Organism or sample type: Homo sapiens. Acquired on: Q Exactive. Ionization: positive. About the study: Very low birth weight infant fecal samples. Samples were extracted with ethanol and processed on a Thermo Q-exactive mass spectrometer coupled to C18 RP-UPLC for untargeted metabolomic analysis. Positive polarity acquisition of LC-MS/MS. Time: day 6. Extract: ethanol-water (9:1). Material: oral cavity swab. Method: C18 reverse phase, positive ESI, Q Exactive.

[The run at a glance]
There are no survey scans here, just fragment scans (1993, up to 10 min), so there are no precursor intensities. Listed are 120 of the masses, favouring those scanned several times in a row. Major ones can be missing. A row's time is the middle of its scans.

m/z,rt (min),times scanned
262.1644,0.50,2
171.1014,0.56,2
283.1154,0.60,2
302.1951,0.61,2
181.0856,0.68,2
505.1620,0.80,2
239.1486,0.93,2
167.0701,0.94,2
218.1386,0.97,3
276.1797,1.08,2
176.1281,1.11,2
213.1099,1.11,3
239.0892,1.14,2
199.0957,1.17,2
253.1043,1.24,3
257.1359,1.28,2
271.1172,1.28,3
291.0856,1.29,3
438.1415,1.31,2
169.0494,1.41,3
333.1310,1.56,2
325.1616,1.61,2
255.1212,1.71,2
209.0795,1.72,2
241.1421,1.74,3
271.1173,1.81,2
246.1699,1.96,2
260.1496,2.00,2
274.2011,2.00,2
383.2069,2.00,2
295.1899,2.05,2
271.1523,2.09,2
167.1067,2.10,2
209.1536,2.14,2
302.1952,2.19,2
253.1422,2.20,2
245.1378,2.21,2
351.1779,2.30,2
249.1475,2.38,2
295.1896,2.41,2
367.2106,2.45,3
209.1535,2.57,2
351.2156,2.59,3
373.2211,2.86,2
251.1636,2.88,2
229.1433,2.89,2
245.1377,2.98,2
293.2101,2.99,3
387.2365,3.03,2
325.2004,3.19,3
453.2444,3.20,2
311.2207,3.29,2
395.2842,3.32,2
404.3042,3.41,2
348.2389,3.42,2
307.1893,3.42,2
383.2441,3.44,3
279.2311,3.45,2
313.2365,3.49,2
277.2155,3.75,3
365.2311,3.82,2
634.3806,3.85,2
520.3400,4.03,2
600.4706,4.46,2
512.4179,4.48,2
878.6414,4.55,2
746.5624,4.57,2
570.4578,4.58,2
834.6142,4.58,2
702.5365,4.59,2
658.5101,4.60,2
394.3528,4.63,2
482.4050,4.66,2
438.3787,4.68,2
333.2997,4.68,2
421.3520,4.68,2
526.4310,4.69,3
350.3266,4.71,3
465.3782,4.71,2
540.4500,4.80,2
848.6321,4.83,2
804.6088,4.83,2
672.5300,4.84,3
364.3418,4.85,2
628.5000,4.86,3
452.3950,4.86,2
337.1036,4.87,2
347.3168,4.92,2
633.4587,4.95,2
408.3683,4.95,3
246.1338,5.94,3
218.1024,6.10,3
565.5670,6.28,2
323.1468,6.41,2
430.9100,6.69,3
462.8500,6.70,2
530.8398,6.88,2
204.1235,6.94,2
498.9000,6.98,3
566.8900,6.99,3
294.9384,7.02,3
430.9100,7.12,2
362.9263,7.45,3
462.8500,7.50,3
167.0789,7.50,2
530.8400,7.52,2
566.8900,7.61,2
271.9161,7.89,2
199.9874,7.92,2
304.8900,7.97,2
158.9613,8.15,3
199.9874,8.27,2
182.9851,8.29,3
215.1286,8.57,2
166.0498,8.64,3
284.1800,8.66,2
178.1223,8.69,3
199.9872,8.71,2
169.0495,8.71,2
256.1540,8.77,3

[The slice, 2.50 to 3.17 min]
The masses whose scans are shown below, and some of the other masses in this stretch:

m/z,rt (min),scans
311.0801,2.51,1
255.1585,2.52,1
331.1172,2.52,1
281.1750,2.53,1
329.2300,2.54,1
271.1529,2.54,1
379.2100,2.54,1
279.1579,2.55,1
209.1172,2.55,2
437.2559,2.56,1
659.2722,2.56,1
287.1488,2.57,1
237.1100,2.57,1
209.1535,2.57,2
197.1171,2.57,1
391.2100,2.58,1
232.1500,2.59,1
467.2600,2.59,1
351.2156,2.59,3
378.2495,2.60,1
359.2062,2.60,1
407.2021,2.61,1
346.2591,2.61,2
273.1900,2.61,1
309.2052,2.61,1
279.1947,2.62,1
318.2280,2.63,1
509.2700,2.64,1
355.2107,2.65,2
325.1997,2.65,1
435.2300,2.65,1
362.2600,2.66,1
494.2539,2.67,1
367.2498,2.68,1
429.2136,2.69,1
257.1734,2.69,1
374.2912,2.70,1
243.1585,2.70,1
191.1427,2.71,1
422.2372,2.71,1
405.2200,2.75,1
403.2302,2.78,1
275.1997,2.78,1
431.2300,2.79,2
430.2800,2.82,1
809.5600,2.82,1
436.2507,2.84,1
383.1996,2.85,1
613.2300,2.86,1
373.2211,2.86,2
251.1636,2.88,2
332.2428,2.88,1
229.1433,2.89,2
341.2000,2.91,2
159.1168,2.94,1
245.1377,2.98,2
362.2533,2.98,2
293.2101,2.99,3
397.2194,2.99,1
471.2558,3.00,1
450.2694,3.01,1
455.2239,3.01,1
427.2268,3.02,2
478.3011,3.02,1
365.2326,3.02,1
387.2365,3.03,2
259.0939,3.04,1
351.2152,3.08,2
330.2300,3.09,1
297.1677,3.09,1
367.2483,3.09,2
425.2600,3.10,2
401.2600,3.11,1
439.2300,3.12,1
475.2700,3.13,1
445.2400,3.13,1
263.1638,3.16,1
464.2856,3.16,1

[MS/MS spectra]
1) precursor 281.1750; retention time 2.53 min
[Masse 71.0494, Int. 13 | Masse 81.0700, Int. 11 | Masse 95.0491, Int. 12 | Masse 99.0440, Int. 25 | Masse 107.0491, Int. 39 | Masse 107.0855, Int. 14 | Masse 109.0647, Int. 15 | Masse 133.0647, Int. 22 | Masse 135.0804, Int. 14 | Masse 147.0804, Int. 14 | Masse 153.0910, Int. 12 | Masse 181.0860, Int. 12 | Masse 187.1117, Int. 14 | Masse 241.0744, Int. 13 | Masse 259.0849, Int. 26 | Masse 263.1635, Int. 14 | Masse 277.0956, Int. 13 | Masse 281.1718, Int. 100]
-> Losses from the precursor: H2O to 263.1635. Small ions: 107.0855 C8H11+, 81.0700 C6H9+.

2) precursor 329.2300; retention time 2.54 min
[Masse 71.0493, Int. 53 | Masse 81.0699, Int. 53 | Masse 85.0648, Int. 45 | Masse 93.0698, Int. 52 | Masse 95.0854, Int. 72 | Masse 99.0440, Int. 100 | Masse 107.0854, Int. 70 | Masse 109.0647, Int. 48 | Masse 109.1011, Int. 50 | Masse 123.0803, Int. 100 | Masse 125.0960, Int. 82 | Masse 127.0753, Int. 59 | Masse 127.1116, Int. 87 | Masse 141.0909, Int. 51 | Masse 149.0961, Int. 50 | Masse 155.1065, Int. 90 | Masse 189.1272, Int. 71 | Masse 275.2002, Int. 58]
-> C18H33O5+; most likely C18H32O5 as [M+H]+. No structure assigned.

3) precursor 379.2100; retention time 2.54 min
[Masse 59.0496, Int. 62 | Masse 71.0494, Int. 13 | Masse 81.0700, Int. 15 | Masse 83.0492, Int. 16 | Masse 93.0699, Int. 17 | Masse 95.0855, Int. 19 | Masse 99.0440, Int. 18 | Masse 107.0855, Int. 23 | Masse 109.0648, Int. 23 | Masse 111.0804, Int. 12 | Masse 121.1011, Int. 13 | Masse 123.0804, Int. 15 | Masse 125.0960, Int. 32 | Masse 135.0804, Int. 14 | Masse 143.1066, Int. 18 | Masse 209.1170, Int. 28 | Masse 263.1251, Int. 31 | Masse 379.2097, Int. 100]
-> Tentative composition C19H32NaO6+. Another ion of the same compound would help confirm this.

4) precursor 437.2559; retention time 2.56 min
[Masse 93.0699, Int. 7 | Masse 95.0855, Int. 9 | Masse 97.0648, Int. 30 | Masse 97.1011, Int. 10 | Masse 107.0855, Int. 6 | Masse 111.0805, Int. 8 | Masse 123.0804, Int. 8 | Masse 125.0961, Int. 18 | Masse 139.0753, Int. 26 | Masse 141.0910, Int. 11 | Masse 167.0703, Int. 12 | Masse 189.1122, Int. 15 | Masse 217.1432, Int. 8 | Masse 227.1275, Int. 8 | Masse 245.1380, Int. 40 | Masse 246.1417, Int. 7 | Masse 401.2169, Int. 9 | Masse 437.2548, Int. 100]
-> Ranked ion formulas (unconfirmed): C21H41O7S+ 0.08. Small ions: 107.0855 C8H11+, 97.1011 C7H13+, 95.0855 C7H11+, 93.0699 C7H9+.

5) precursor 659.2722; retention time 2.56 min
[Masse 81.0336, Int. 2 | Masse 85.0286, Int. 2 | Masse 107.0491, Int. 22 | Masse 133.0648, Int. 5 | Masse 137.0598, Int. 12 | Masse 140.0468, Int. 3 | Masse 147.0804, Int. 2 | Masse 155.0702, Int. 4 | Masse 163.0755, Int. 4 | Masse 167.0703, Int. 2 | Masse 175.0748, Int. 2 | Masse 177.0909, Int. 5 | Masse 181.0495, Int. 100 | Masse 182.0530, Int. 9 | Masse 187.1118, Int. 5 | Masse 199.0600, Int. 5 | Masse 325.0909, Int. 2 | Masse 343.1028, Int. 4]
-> Composition C34H43O13+; not identified further.

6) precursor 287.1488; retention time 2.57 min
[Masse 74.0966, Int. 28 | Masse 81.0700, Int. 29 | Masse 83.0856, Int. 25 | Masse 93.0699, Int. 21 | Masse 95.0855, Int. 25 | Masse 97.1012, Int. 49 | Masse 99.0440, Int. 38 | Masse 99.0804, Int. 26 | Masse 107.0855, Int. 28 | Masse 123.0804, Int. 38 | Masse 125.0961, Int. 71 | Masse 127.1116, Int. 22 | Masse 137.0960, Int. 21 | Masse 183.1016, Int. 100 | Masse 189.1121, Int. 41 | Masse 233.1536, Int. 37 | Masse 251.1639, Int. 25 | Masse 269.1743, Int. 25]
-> Fragments: 189.1121 C9H17O4+, 183.1016 C10H15O3+, 107.0855 C8H11+, 99.0440 C5H7O2+, 97.1012 C7H13+, 81.0700 C6H9+. C14H23O6+; most likely C14H22O6 as [M+H]+. No structure assigned.

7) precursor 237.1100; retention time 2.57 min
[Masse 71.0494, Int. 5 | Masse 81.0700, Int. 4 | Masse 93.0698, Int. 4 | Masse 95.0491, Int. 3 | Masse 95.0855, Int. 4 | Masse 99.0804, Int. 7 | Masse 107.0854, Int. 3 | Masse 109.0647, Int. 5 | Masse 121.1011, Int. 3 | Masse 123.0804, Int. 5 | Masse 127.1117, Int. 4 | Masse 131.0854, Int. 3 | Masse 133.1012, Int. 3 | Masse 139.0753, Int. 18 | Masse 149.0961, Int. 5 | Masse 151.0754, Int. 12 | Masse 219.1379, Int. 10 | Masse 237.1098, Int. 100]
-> Tentative composition C11H18NaO4+. Another ion of the same compound would help confirm this.

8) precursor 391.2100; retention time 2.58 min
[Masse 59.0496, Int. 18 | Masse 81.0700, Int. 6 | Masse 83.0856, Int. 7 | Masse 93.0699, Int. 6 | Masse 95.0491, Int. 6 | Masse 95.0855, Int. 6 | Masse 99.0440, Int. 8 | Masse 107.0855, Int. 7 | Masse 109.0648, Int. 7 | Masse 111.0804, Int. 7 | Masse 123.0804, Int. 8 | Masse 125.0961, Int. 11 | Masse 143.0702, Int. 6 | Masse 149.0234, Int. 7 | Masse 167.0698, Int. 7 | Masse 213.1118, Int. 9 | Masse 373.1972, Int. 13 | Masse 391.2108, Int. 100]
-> Tentative composition C22H31O6+. A better scan would help confirm this.

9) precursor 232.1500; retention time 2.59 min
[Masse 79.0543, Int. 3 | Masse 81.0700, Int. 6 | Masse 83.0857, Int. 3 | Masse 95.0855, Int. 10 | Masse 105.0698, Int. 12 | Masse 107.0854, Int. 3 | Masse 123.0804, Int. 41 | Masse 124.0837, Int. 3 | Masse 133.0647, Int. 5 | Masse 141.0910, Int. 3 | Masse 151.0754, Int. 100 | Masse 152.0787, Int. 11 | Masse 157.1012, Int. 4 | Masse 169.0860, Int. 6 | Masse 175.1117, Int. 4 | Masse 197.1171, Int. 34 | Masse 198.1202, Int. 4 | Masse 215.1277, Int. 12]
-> Not annotated.

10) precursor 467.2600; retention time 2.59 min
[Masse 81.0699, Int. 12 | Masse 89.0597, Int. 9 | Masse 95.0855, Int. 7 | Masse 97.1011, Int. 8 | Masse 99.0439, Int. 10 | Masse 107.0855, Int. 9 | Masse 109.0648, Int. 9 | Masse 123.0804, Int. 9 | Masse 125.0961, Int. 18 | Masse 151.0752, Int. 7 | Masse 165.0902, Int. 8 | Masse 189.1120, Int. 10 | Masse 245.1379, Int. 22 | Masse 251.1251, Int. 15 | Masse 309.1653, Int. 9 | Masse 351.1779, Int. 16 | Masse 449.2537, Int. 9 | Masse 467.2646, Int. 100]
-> C23H40NaO8+; most likely C23H40O8 as [M+Na]+. No structure assigned. A better scan would help confirm this.

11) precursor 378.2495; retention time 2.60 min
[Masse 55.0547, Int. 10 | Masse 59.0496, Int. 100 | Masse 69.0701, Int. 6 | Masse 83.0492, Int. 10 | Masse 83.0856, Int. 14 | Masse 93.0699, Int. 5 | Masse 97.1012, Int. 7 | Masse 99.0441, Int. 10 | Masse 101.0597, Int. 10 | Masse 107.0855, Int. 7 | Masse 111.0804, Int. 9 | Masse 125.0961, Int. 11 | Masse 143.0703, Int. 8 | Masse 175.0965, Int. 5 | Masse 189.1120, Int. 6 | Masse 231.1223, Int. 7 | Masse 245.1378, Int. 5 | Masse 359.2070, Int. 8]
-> C18H36NO7+; most likely C18H32O7 as [M+NH4]+. No structure assigned.

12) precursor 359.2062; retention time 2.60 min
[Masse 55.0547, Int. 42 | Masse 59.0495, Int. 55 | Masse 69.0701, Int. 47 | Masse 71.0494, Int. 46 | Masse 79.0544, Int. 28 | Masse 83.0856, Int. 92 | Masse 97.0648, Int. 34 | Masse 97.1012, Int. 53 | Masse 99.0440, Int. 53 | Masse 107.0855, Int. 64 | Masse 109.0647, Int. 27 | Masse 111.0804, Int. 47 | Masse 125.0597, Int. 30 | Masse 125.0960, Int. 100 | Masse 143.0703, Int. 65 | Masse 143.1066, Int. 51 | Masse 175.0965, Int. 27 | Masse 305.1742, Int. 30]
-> C18H31O7+; most likely C18H30O7 as [M+H]+. No structure assigned.

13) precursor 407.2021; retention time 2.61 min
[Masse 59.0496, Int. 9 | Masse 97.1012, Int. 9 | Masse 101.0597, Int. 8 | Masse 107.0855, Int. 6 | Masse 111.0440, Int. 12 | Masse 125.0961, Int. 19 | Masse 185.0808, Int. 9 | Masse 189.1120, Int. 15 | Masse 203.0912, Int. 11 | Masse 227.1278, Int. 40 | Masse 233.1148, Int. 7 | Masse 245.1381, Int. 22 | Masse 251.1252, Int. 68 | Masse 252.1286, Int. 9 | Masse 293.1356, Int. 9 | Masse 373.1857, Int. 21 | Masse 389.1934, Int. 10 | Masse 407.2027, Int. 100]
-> C20H32NaO7+; most likely C20H32O7 as [M+Na]+. No structure assigned. A better scan would help confirm this.

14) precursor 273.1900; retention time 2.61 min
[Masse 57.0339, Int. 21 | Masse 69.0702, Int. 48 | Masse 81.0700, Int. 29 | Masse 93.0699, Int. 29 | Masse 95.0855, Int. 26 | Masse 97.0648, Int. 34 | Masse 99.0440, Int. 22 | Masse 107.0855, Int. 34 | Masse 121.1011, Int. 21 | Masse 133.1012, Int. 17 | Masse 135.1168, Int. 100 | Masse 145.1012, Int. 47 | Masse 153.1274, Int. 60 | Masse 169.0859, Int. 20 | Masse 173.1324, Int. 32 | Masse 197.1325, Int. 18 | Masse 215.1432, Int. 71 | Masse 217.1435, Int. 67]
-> Small ions: 95.0855 C7H11+, 81.0700 C6H9+, 69.0702 C5H9+, 57.0339 C3H5O+.

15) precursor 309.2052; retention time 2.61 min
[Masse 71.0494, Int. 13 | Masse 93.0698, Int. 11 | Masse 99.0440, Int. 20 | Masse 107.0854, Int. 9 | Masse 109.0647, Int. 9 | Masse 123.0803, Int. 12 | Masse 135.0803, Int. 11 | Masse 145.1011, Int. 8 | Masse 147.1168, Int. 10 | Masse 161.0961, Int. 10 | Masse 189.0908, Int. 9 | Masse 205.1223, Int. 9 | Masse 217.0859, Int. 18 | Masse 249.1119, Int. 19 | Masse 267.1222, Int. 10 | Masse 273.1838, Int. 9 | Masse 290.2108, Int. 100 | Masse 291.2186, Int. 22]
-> Composition C18H29O4+; not identified further. A better scan would help confirm this.

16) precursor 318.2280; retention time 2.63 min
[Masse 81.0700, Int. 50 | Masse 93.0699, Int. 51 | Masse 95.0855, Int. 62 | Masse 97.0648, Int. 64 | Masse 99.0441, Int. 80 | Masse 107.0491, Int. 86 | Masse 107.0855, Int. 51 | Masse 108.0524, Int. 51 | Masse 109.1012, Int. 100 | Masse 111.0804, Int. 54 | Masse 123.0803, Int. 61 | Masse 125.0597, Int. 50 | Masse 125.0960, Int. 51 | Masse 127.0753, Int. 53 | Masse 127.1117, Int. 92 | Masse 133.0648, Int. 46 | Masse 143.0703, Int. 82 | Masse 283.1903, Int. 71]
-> Tentative composition C16H32NO5+. Another ion of the same compound would help confirm this.

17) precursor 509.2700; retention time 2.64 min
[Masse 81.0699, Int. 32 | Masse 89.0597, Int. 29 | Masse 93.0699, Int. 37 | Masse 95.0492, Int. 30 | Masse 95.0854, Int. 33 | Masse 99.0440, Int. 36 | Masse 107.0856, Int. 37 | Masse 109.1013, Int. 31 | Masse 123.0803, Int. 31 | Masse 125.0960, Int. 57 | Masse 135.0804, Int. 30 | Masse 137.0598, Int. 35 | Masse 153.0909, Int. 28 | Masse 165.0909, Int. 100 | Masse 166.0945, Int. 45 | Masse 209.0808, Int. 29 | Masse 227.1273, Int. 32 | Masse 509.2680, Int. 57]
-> Ranked ion formulas (unconfirmed): C22H41N2O11+ 0.14. Small ions: 109.1013 C8H13+, 107.0856 C8H11+, 95.0854 C7H11+, 93.0699 C7H9+, 81.0699 C6H9+.

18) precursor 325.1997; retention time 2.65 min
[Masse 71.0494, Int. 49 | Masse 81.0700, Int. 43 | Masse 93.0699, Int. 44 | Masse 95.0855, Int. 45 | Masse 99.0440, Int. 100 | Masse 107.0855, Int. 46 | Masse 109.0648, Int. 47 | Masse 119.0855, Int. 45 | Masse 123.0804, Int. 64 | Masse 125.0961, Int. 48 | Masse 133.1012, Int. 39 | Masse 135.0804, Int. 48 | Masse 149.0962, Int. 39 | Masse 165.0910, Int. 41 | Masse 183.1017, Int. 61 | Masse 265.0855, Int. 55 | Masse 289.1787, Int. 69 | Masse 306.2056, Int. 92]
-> Composition C18H29O5+; not identified further. A better scan would help confirm this.

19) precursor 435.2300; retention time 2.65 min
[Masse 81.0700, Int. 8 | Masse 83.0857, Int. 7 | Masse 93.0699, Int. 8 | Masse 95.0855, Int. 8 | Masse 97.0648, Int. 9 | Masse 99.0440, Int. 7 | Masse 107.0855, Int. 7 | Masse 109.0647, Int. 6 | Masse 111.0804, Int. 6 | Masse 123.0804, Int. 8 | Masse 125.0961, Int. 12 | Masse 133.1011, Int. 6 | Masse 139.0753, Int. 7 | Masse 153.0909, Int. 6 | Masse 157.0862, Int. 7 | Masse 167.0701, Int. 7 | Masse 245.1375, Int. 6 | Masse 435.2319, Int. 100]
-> Tentative composition C26H36KO3+. Another ion of the same compound would help confirm this.

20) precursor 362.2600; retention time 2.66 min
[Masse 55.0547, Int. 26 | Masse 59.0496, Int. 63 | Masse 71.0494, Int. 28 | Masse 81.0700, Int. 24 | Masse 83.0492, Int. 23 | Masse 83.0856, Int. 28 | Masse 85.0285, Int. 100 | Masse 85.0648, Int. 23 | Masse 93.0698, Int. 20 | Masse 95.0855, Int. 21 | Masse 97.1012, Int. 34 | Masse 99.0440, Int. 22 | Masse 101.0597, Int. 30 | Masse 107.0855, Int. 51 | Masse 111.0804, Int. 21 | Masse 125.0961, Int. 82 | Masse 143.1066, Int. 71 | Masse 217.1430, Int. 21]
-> Small ions: 107.0855 C8H11+, 97.1012 C7H13+, 85.0285 C4H5O2+, 83.0856 C6H11+, 59.0496 C3H7O+.

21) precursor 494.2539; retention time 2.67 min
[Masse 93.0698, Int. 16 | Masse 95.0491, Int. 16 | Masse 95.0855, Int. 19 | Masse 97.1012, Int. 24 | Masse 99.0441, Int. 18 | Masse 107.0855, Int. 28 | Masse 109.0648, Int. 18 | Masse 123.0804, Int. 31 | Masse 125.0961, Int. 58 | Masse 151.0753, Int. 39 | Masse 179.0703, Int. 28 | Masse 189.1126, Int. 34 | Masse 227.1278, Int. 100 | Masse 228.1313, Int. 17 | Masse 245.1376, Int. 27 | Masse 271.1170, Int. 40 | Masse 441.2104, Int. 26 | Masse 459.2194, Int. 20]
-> Ranked ion formulas (unconfirmed): C29H36NO6+ 0.52. Losses from the precursor: H2O + NH3 to 459.2194. Small ions: 107.0855 C8H11+, 97.1012 C7H13+, 95.0855 C7H11+, 93.0698 C7H9+.

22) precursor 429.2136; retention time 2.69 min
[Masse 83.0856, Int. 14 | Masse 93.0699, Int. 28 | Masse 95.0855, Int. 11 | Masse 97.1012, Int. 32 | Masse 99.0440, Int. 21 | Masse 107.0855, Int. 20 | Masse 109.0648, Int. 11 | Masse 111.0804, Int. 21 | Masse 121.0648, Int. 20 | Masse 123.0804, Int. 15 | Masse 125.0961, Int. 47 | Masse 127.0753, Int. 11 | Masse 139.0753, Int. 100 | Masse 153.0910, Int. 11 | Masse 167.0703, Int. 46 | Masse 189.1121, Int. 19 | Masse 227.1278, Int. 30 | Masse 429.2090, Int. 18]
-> Fragments: 227.1278 C12H19O4+, 167.0703 C9H11O3+, 139.0753 C8H11O2+, 111.0804 C7H11O+, 97.1012 C7H13+, 93.0699 C7H9+. Composition C21H33O9+; not identified further.

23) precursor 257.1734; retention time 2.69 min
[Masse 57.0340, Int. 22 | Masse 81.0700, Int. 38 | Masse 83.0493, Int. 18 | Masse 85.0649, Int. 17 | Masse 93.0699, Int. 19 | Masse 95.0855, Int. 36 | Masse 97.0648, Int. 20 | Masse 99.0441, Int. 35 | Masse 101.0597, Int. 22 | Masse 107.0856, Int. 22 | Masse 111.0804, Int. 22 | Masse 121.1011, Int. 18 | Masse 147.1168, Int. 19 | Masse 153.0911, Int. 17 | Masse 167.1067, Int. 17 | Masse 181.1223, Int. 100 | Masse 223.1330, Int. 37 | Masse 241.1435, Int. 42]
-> Tentative composition C14H25O4+. Another ion of the same compound would help confirm this.

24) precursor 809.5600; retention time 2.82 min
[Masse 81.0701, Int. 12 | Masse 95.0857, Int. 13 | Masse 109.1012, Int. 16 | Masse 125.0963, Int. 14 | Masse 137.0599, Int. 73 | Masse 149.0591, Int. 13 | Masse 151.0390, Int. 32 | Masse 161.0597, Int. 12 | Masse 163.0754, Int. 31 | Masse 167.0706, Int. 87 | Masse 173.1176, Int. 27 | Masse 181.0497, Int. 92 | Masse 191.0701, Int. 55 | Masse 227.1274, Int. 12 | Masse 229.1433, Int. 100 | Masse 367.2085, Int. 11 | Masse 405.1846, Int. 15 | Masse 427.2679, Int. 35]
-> Tentative composition C42H81O14+. Another ion of the same compound would help confirm this.

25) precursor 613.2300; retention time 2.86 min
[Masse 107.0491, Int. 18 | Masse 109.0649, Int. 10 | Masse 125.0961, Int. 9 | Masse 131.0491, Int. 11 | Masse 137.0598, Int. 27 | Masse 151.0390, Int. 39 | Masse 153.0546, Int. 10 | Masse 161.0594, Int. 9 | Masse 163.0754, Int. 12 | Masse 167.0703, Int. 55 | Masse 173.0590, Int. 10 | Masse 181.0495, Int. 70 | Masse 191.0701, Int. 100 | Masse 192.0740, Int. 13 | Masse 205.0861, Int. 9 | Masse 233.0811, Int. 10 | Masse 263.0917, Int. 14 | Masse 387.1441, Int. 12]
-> Assigned product ions: 191.0701 C11H11O3+, 181.0495 C9H9O4+, 167.0703 C9H11O3+. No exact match. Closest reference: HDPP-syringaresinol, COc1cc(C(=O)C(CO)Oc2c(OC)cc(C3OCC4C(c5cc(OC)c(O)c(OC)c5)OCC34)cc2OC)cc(OC)c1O ([M+H]+ 643.2385), shifted by -30.0106 (-CH2O). Formula C32H36O12, [M+H]+. Treat the relationship as a lead only.

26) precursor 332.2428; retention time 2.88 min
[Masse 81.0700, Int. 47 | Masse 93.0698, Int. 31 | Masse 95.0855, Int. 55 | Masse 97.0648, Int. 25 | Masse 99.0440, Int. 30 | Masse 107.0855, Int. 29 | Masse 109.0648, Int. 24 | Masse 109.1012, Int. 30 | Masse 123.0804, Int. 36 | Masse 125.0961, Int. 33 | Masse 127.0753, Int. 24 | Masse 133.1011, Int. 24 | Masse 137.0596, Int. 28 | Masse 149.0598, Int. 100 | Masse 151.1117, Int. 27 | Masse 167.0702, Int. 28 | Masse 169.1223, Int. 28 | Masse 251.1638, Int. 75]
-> Composition C17H34NO5+; not identified further. Another ion of the same compound would help confirm this.

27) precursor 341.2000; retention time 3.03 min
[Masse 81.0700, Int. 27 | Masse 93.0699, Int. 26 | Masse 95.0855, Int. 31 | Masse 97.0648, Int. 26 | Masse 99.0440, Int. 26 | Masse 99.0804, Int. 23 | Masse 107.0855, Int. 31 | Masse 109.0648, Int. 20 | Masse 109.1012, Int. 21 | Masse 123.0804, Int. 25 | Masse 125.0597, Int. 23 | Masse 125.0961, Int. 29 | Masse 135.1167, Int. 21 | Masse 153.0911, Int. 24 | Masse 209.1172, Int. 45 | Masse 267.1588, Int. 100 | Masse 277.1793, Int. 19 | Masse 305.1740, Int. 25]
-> Small ions: 135.1167 C10H15+, 107.0855 C8H11+, 95.0855 C7H11+, 93.0699 C7H9+, 81.0700 C6H9+.

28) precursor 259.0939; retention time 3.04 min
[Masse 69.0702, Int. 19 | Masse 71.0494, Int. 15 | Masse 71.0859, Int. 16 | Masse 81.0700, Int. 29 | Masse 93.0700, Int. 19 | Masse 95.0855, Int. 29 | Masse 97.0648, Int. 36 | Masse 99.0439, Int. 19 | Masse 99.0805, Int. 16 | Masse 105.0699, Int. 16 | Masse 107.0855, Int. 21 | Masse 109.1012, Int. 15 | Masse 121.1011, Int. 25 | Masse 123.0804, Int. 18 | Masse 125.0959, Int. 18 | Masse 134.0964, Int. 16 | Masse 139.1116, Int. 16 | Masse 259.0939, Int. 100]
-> C13H16NaO4+; most likely C13H16O4 as [M+Na]+. No structure assigned.

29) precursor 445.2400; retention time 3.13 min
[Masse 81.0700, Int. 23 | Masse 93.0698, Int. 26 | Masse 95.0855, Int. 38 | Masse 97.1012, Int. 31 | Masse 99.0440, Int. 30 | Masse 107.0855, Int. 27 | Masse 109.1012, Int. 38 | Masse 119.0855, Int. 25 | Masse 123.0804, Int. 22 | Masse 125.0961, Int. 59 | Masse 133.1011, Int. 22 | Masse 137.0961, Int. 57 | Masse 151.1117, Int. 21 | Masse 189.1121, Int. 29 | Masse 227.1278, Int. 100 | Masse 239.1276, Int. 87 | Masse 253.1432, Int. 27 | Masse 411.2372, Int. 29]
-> Fragment formulas: 239.1276 C13H19O4+, 227.1278 C12H19O4+. Composition C22H37O9+; not identified further.

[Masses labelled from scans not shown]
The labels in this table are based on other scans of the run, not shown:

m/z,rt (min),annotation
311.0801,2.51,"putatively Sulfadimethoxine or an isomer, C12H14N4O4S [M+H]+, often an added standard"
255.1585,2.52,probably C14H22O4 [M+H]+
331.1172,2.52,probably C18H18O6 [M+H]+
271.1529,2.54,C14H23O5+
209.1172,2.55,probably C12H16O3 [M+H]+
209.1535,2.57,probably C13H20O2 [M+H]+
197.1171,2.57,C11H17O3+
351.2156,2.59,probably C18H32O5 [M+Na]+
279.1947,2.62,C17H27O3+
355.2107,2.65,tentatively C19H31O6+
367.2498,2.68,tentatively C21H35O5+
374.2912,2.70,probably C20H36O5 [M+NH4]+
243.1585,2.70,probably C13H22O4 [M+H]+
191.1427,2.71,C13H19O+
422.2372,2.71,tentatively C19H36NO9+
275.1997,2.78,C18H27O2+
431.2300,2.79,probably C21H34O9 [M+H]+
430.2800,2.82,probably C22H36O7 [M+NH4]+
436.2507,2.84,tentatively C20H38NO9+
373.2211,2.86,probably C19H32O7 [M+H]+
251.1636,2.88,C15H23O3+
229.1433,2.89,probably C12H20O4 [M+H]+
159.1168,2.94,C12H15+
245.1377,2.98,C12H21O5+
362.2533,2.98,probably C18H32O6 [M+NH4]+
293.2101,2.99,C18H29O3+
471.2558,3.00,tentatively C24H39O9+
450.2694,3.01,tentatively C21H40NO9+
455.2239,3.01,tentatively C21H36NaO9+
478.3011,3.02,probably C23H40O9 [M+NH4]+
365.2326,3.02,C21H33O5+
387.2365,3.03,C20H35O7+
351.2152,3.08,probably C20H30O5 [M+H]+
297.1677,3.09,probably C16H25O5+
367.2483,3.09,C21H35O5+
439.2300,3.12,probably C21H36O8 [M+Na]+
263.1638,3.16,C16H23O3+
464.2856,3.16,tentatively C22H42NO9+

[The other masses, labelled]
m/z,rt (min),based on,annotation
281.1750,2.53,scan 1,no label
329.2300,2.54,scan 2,probably C18H32O5 [M+H]+
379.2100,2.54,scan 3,tentatively C19H32NaO6+
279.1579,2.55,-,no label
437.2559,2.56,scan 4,no label
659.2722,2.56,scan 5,C34H43O13+
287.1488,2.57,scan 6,probably C14H22O6 [M+H]+
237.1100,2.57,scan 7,tentatively C11H18NaO4+
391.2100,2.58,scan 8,tentatively C22H31O6+
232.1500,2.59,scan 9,no label
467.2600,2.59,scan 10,probably C23H40O8 [M+Na]+
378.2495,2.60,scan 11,probably C18H32O7 [M+NH4]+
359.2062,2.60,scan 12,probably C18H30O7 [M+H]+
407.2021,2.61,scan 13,probably C20H32O7 [M+Na]+
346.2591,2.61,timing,probably [M+NH4]+ of the molecule that gives 329.2300 (C18H32O5)
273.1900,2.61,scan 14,no label
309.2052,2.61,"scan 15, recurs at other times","probably C18H29O4+ (perhaps background, or a peak's tail)"
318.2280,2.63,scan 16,tentatively C16H32NO5+
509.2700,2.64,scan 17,no label
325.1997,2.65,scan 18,probably C18H29O5+
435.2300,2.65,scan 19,tentatively C26H36KO3+
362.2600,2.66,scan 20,no label
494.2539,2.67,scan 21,no label
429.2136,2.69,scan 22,C21H33O9+
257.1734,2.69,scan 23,tentatively C14H25O4+
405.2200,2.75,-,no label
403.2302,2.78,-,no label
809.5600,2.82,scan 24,tentatively C42H81O14+
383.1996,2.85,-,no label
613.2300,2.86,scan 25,probably C32H36O12 [M+H]+
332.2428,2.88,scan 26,probably C17H34NO5+
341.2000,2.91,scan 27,no label
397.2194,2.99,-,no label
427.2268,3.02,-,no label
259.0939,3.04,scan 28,probably C13H16O4 [M+Na]+
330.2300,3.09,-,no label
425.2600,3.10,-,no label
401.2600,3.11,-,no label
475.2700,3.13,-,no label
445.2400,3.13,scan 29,C22H37O9+

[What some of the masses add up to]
- At 2.54 min, 2 masses probably come from one molecule, C18H32O5: 329.2300 [M+H]+ and 346.2591 [M+NH4]+.